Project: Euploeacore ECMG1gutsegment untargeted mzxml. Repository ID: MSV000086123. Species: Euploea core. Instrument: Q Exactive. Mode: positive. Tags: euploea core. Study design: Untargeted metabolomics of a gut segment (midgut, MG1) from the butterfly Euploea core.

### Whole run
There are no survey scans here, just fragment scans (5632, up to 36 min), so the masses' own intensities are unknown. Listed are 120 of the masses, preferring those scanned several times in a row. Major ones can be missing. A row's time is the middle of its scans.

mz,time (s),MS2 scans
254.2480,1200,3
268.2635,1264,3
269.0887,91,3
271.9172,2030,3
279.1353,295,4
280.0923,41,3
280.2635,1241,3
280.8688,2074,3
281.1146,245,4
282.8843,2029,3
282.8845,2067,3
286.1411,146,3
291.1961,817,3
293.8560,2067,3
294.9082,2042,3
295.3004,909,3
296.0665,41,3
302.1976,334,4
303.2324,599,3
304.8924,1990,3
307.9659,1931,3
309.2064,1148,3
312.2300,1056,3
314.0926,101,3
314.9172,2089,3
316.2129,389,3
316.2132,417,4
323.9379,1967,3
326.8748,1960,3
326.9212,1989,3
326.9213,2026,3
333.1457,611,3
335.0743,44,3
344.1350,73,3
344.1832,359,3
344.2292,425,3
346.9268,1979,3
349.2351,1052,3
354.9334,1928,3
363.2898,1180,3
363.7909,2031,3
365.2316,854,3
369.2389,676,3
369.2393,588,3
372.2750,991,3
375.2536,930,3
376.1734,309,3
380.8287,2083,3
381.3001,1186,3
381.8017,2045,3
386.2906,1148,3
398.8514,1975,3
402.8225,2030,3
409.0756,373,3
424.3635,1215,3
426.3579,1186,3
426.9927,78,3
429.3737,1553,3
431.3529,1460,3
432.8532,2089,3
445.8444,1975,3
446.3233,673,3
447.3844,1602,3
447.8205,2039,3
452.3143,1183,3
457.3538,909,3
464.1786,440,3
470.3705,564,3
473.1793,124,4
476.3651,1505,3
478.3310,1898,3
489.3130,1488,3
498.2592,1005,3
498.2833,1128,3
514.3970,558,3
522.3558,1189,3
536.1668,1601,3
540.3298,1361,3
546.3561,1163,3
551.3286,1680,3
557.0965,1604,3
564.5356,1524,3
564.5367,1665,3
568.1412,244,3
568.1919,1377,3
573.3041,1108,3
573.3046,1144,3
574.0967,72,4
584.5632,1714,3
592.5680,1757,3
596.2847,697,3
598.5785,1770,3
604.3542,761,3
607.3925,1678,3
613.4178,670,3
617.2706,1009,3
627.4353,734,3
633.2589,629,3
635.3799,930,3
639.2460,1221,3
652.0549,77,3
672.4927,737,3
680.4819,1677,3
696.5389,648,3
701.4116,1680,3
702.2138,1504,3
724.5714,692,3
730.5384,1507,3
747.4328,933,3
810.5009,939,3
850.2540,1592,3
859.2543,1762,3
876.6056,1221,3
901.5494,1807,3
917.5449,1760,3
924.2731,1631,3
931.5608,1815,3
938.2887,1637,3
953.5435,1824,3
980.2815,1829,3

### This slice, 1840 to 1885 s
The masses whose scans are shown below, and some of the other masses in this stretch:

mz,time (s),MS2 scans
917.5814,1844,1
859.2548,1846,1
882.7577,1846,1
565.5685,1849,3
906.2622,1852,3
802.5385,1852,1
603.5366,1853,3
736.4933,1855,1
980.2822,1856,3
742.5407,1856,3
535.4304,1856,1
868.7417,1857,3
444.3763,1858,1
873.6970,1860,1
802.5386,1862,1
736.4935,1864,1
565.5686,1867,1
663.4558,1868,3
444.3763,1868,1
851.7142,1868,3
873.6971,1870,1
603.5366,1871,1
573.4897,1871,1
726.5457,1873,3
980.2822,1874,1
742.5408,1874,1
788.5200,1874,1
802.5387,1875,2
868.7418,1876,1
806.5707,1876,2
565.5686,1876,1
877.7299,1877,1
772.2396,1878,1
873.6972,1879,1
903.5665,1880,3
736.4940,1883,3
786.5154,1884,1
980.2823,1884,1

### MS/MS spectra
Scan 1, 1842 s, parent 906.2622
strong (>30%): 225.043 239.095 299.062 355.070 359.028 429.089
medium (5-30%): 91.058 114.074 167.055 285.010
Likely siloxane background ion. Estimated probability 0.95.

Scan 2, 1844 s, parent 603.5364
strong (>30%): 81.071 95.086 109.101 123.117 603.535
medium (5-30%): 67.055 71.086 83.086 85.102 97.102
Ion C39H71O4+, likely [M+H-H2O]+ of C39H72O5; structure open. Estimated probability 0.84. Class: Glycerolipids.
Fragment ions: 67.055 C5H7+; 71.086 C5H11+; 81.071 C6H9+; 83.086 C6H11+; 85.102 C6H13+; 95.086 C7H11+; 97.102 C7H13+; 109.101 C8H13+; 123.117 C9H15+; 603.535 precursor

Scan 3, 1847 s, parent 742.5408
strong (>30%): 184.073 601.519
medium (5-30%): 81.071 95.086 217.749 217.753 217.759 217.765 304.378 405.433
Composition C41H77NO8P+; not identified further. Estimated probability 1.00. Class: Glycerophospholipids.
Fragment ions: 81.071 C6H9+; 95.086 C7H11+; 184.073 C5H15NO4P+; 601.519 C39H69O4+

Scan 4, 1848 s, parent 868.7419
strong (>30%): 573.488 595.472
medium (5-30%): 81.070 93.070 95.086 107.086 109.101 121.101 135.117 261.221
[M+NH4]+ of TG 52:6, C55H94O6 (rule-based lipid annotation).
Fragment ions: 81.070 C6H9+; 93.070 C7H9+; 95.086 C7H11+; 107.086 C8H11+; 109.101 C8H13+; 121.101 C9H13+; 135.117 C10H15+; 261.221 C18H29O+; 573.488 C37H65O4+; 595.472 C39H63O4+

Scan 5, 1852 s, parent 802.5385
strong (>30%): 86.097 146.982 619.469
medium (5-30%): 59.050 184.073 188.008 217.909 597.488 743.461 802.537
Ion C44H78NNaO8P+, likely [M+Na]+ of C44H78NO8P; structure open. Estimated probability 0.92. Class: Glycerophospholipids.
Fragment ions: 59.050 C3H7O+; 86.097 C5H12N+; 146.982 C2H5NaO4P+; 188.008 C4H8NNaO4P+; 743.461 C41H69NaO8P+ (C3H9N lost); 802.537 precursor

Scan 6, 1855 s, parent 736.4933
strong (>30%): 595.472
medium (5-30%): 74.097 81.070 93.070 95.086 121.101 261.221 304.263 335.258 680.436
PE 36:6, C41H70NO8P, [M+H]+; phosphatidylethanolamine by its class-specific fragments.
Fragment ions: 74.097 C4H12N+; 81.070 C6H9+; 93.070 C7H9+; 95.086 C7H11+; 121.101 C9H13+; 261.221 C18H29O+; 304.263 C20H34NO+; 335.258 C21H35O3+

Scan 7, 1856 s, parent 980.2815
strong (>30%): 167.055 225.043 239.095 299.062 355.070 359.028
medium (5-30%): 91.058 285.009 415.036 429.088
Likely siloxane background ion. Estimated probability 0.95.

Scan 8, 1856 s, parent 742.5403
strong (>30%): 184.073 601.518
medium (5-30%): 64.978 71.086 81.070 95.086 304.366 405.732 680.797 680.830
Composition C41H77NO8P+; not identified further. Estimated probability 0.99. Class: Glycerophospholipids.
Fragment ions: 71.086 C5H11+; 81.070 C6H9+; 95.086 C7H11+; 184.073 C5H15NO4P+; 601.518 C39H69O4+

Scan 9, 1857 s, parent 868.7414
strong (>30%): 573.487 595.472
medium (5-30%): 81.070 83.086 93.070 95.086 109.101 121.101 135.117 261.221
[M+NH4]+ of TG 52:6, C55H94O6 (rule-based lipid annotation).
Fragment ions: 81.070 C6H9+; 83.086 C6H11+; 93.070 C7H9+; 95.086 C7H11+; 109.101 C8H13+; 121.101 C9H13+; 135.117 C10H15+; 261.221 C18H29O+; 573.487 C37H65O4+; 595.472 C39H63O4+

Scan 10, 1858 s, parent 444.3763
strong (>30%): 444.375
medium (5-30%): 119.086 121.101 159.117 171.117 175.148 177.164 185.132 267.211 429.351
Fragments with one fitting formula: 171.117 C13H15+, 159.117 C12H15+, 121.101 C9H13+, 119.086 C9H11+.

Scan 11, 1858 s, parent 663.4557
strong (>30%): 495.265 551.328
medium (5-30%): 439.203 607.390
Putatively Tris(2,4-di-tert-butylphenyl)phosphate (C42H63O4P, [M+H]+): CC(C)(C)c1ccc(OP(=O)(Oc2ccc(C(C)(C)C)cc2C(C)(C)C)Oc2ccc(C(C)(C)C)cc2C(C)(C)C)c(C(C)(C)C)c1. Class: Organic acids and derivatives / Organic phosphoric acids and derivatives.
Fragment ions: 439.203 C26H32O4P+; 495.265 C30H40O4P+; 551.328 C34H48O4P+; 607.390 C38H56O4P+ (C4H8 lost)

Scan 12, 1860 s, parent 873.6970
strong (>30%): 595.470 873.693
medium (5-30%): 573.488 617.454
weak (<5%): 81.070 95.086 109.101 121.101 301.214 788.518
Ion C55H94NaO6+, likely [M+Na]+ of C55H94O6; structure open. Estimated probability 0.97. Class: Glycerolipids.
Fragment ions: 81.070 C6H9+; 95.086 C7H11+; 109.101 C8H13+; 121.101 C9H13+; 301.214 C18H30NaO2+; 595.470 C37H64NaO4+; 617.454 C39H62NaO4+; 873.693 precursor

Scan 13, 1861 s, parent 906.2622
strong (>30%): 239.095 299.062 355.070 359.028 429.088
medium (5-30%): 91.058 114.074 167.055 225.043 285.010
Likely siloxane background ion. Estimated probability 0.95.

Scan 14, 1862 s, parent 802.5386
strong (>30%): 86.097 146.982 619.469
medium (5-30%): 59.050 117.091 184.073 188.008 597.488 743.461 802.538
Ion C44H78NNaO8P+, likely [M+Na]+ of C44H78NO8P; structure open. Estimated probability 0.93. Class: Glycerophospholipids.
Fragment ions: 59.050 C3H7O+; 86.097 C5H12N+; 117.091 C6H13O2+; 146.982 C2H5NaO4P+; 188.008 C4H8NNaO4P+; 743.461 C41H69NaO8P+ (C3H9N lost); 802.538 precursor

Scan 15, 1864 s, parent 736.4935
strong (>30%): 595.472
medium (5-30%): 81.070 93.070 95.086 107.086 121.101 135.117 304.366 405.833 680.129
Fragments are those of a phosphatidylethanolamine. Mass fits PE 36:6, C41H70NO8P, as [M+H]+.
Fragment ions: 81.070 C6H9+; 93.070 C7H9+; 95.086 C7H11+; 107.086 C8H11+; 121.101 C9H13+; 135.117 C10H15+

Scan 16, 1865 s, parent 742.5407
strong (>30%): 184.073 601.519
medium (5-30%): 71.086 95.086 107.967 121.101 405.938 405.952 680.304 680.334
Composition C41H77NO8P+; not identified further. Estimated probability 0.99. Class: Glycerophospholipids.
Fragment ions: 71.086 C5H11+; 95.086 C7H11+; 121.101 C9H13+; 184.073 C5H15NO4P+; 601.519 C39H69O4+

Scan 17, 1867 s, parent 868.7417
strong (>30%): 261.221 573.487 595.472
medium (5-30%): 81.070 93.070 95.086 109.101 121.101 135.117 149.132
triacylglycerol; TG 52:6; C55H94O6; [M+NH4]+. Only the total of carbons and double bonds is known.
Fragment ions: 81.070 C6H9+; 93.070 C7H9+; 95.086 C7H11+; 109.101 C8H13+; 121.101 C9H13+; 135.117 C10H15+; 149.132 C11H17+; 261.221 C18H29O+; 573.487 C37H65O4+; 595.472 C39H63O4+

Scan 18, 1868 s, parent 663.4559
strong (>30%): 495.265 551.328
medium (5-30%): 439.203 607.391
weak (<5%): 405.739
[M+H]+ of Tris(2,4-di-tert-butylphenyl)phosphate (C42H63O4P); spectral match. CC(C)(C)c1ccc(OP(=O)(Oc2ccc(C(C)(C)C)cc2C(C)(C)C)Oc2ccc(C(C)(C)C)cc2C(C)(C)C)c(C(C)(C)C)c1 No standard was run, so an isomer is possible. Class: Organic acids and derivatives / Organic phosphoric acids and derivatives.
Fragment ions: 439.203 C26H32O4P+; 495.265 C30H40O4P+; 551.328 C34H48O4P+; 607.391 C38H56O4P+ (C4H8 lost)

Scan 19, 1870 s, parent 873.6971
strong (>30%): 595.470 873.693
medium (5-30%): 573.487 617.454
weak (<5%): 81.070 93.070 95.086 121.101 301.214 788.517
Ion C55H94NaO6+, likely [M+Na]+ of C55H94O6; structure open. Estimated probability 0.97. Class: Glycerolipids.
Fragment ions: 81.070 C6H9+; 93.070 C7H9+; 95.086 C7H11+; 121.101 C9H13+; 301.214 C18H30NaO2+; 595.470 C37H64NaO4+; 617.454 C39H62NaO4+; 873.693 precursor

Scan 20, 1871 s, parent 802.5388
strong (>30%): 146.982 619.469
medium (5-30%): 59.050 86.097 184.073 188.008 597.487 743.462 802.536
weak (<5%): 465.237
Ion C44H78NNaO8P+, likely [M+Na]+ of C44H78NO8P; structure open. Estimated probability 0.94. Class: Glycerophospholipids.
Fragment ions: 59.050 C3H7O+; 86.097 C5H12N+; 146.982 C2H5NaO4P+; 188.008 C4H8NNaO4P+; 465.237 C23H39NaO6P+; 743.462 C41H69NaO8P+ (C3H9N lost); 802.536 precursor

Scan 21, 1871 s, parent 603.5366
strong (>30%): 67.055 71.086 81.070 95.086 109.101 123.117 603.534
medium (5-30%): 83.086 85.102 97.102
Composition C39H71O4+; not identified further. Estimated probability 0.99. Class: Glycerolipids.
Fragment ions: 67.055 C5H7+; 71.086 C5H11+; 81.070 C6H9+; 83.086 C6H11+; 85.102 C6H13+; 95.086 C7H11+; 97.102 C7H13+; 109.101 C8H13+; 123.117 C9H15+; 603.534 precursor

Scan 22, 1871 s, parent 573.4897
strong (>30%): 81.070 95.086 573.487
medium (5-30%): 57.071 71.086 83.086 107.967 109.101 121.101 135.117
Tentative composition C37H65O4+. Estimated probability 0.71.
Fragment ions: 57.071 C4H9+; 71.086 C5H11+; 81.070 C6H9+; 83.086 C6H11+; 95.086 C7H11+; 109.101 C8H13+; 121.101 C9H13+; 135.117 C10H15+; 573.487 precursor

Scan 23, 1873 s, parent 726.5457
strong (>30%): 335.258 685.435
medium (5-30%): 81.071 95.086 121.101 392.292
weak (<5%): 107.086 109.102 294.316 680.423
Composition C41H77NO7P+; not identified further. Estimated probability 0.92. Class: Glycerophospholipids.
Fragment ions: 81.071 C6H9+; 95.086 C7H11+; 107.086 C8H11+; 109.102 C8H13+; 121.101 C9H13+; 335.258 C21H35O3+; 392.292 C20H43NO4P+

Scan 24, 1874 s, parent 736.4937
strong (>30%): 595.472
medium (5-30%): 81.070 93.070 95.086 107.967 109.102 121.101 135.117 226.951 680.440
Fragments are those of a phosphatidylethanolamine. Mass fits PE 36:6, C41H70NO8P, as [M+H]+. Sum composition; the individual chains are not resolved.
Fragment ions: 81.070 C6H9+; 93.070 C7H9+; 95.086 C7H11+; 109.102 C8H13+; 121.101 C9H13+; 135.117 C10H15+

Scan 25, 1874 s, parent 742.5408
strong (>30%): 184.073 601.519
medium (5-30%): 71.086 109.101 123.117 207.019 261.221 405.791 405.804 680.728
Composition C41H77NO8P+; not identified further. Estimated probability 1.00. Class: Glycerophospholipids.
Fragment ions: 71.086 C5H11+; 109.101 C8H13+; 123.117 C9H15+; 184.073 C5H15NO4P+; 261.221 C18H29O+; 601.519 C39H69O4+

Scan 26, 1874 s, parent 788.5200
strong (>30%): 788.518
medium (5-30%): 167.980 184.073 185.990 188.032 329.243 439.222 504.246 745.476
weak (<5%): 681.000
Tentative composition C43H76NNaO8P+. Estimated probability 0.58.
Fragment ions: 439.222 C21H37NaO6P+; 745.476 C41H71NaO8P+ (C2H5N lost); 788.518 precursor

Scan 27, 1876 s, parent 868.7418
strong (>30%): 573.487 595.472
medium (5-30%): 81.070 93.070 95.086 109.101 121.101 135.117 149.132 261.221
Level 3: TG 52:6 | C55H94O6 | [M+NH4]+.
Fragment ions: 81.070 C6H9+; 93.070 C7H9+; 95.086 C7H11+; 109.101 C8H13+; 121.101 C9H13+; 135.117 C10H15+; 149.132 C11H17+; 261.221 C18H29O+; 573.487 C37H65O4+; 595.472 C39H63O4+

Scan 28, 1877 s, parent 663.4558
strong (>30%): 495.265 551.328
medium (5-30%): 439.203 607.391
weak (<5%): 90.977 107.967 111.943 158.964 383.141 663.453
[M+H]+ of Tris(2,4-di-tert-butylphenyl)phosphate (C42H63O4P); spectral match. CC(C)(C)c1ccc(OP(=O)(Oc2ccc(C(C)(C)C)cc2C(C)(C)C)Oc2ccc(C(C)(C)C)cc2C(C)(C)C)c(C(C)(C)C)c1. Compound class: Organic acids and derivatives > Organic phosphoric acids and derivatives.
Fragment ions: 383.141 C22H24O4P+; 439.203 C26H32O4P+; 495.265 C30H40O4P+; 551.328 C34H48O4P+; 607.391 C38H56O4P+ (C4H8 lost); 663.453 precursor

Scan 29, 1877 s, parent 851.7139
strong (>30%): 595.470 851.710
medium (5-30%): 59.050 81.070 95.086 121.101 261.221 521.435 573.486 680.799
Tentative composition C55H95O6+. Estimated probability 0.79. Class: Glycerolipids.
Fragment ions: 59.050 C3H7O+; 81.070 C6H9+; 95.086 C7H11+; 121.101 C9H13+; 261.221 C18H29O+; 521.435 C36H57O2+; 573.486 C37H65O4+; 851.710 precursor

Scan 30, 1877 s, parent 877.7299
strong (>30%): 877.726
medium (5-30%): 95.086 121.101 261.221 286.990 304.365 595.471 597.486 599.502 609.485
Ion C57H97O6+, likely [M+H]+ of C57H96O6; structure open. Estimated probability 0.75. Class: Glycerolipids.
Fragment ions: 95.086 C7H11+; 121.101 C9H13+; 261.221 C18H29O+; 595.471 C39H63O4+; 597.486 C39H65O4+; 599.502 C39H67O4+; 877.726 precursor

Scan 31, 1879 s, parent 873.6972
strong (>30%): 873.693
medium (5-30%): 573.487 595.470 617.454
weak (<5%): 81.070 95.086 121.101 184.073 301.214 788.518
Ion C55H94NaO6+, likely [M+Na]+ of C55H94O6; structure open. Estimated probability 0.97. Class: Glycerolipids.
Fragment ions: 81.070 C6H9+; 95.086 C7H11+; 121.101 C9H13+; 301.214 C18H30NaO2+; 617.454 C39H62NaO4+; 873.693 precursor

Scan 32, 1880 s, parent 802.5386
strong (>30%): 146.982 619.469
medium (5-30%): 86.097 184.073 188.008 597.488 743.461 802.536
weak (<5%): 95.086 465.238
Ion C44H78NNaO8P+, likely [M+Na]+ of C44H78NO8P; structure open. Estimated probability 0.94. Class: Glycerophospholipids.
Fragment ions: 86.097 C5H12N+; 146.982 C2H5NaO4P+; 188.008 C4H8NNaO4P+; 465.238 C23H39NaO6P+; 743.461 C41H69NaO8P+ (C3H9N lost); 802.536 precursor

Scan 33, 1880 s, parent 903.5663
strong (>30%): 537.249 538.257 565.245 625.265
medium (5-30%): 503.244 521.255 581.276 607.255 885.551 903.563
Ion C55H75N4O7+, likely [M+H]+ of C55H74N4O7; structure open. Estimated probability 0.74. Class: Tetrapyrroles and derivatives.
Fragment ions: 537.249 C32H33N4O4+; 565.245 C33H33N4O5+; 581.276 C34H37N4O5+; 607.255 C35H35N4O6+; 625.265 C35H37N4O7+; 885.551 C55H73N4O6+ (H2O lost); 903.563 precursor
Structure candidates for C55H74N4O7 [M+H]+, most likely first: C=Cc1c(C)c2cc3nc(c4c5nc(cc6[nH]c(cc1[nH]2)c(C)c6CC)C(C)=C5C(=O)OC4(O)C(=O)OC)C(CCC(=O)OCC=C(C)CCCC(C)CCCC(C)CCCC(C)C)C3C: 55%; not listed: 45%

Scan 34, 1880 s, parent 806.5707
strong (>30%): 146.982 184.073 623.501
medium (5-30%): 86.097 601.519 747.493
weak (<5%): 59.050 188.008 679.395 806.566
Tentative composition C44H82NNaO8P+. Estimated probability 0.60. Class: Glycerophospholipids.
Fragment ions: 86.097 C5H12N+; 146.982 C2H5NaO4P+; 747.493 C41H73NaO8P+ (C3H9N lost); 806.566 precursor

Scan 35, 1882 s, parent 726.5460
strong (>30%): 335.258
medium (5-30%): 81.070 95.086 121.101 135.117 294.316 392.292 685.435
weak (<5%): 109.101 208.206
Composition C41H77NO7P+; not identified further. Estimated probability 0.98. Class: Glycerophospholipids.
Fragment ions: 81.070 C6H9+; 95.086 C7H11+; 109.101 C8H13+; 121.101 C9H13+; 135.117 C10H15+; 208.206 C14H26N+; 294.316 C20H40N+; 335.258 C21H35O3+; 392.292 C20H43NO4P+

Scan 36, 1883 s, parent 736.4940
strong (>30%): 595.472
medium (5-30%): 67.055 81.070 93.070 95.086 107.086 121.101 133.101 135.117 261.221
Lipid: PE 36:6 (C41H70NO8P, [M+H]+). Only the total of carbons and double bonds is known.
Fragment ions: 67.055 C5H7+; 81.070 C6H9+; 93.070 C7H9+; 95.086 C7H11+; 107.086 C8H11+; 121.101 C9H13+; 133.101 C10H13+; 135.117 C10H15+; 261.221 C18H29O+

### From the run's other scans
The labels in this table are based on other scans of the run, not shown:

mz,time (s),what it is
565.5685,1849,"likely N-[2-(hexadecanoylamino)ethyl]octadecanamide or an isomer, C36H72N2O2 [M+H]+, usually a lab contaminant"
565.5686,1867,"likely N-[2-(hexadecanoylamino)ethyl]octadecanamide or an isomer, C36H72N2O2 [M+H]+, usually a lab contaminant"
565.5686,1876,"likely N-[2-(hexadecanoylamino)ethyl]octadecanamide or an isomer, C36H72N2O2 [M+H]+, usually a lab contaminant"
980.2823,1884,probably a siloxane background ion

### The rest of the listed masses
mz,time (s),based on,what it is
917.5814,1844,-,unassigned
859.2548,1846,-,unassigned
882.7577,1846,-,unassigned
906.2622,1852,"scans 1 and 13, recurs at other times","probably a siloxane background ion (perhaps background, or a peak's tail)"
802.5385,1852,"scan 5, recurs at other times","probably C44H78NO8P [M+Na]+ (perhaps background, or a peak's tail)"
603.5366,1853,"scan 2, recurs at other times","probably C39H72O5 [M+H-H2O]+ (perhaps background, or a peak's tail)"
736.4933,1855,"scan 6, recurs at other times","PE 36:6, C41H70NO8P [M+H]+ (perhaps background, or a peak's tail)"
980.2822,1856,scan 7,probably a siloxane background ion
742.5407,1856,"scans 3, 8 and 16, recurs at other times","C41H77NO8P+ (perhaps background, or a peak's tail)"
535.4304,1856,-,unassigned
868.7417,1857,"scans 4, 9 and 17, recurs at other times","TG 52:6, C55H94O6 [M+NH4]+ (perhaps background, or a peak's tail)"
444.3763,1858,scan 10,unassigned
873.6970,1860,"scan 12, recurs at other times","probably C55H94O6 [M+Na]+ (perhaps background, or a peak's tail)"
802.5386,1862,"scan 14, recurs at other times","probably C44H78NO8P [M+Na]+ (perhaps background, or a peak's tail)"
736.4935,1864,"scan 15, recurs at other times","PE 36:6, C41H70NO8P [M+H]+ (perhaps background, or a peak's tail)"
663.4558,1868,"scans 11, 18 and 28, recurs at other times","putatively Tris(2,4-di-tert-butylphenyl)phosphate, C42H63O4P [M+H]+, usually a lab contaminant (perhaps background, or a peak's tail)"
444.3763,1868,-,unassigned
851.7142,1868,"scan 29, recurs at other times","tentatively C55H95O6+ (perhaps background, or a peak's tail)"
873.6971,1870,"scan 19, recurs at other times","probably C55H94O6 [M+Na]+ (perhaps background, or a peak's tail)"
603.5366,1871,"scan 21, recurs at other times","C39H71O4+ (perhaps background, or a peak's tail)"
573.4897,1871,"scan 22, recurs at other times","tentatively C37H65O4+ (perhaps background, or a peak's tail)"
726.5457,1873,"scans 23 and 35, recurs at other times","C41H77NO7P+ (perhaps background, or a peak's tail)"
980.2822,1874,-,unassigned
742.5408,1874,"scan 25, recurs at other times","C41H77NO8P+ (perhaps background, or a peak's tail)"
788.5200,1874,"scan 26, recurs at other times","tentatively C43H76NNaO8P+ (perhaps background, or a peak's tail)"
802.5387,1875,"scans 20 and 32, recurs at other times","probably C44H78NO8P [M+Na]+ (perhaps background, or a peak's tail)"
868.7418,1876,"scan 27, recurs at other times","TG 52:6, C55H94O6 [M+NH4]+ (perhaps background, or a peak's tail)"
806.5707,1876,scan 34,tentatively C44H82NNaO8P+
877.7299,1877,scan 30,probably C57H96O6 [M+H]+
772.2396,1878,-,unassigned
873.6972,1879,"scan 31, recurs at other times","probably C55H94O6 [M+Na]+ (perhaps background, or a peak's tail)"
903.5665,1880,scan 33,probably C55H74N4O7 [M+H]+
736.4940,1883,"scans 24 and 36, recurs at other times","PE 36:6, C41H70NO8P [M+H]+ (perhaps background, or a peak's tail)"
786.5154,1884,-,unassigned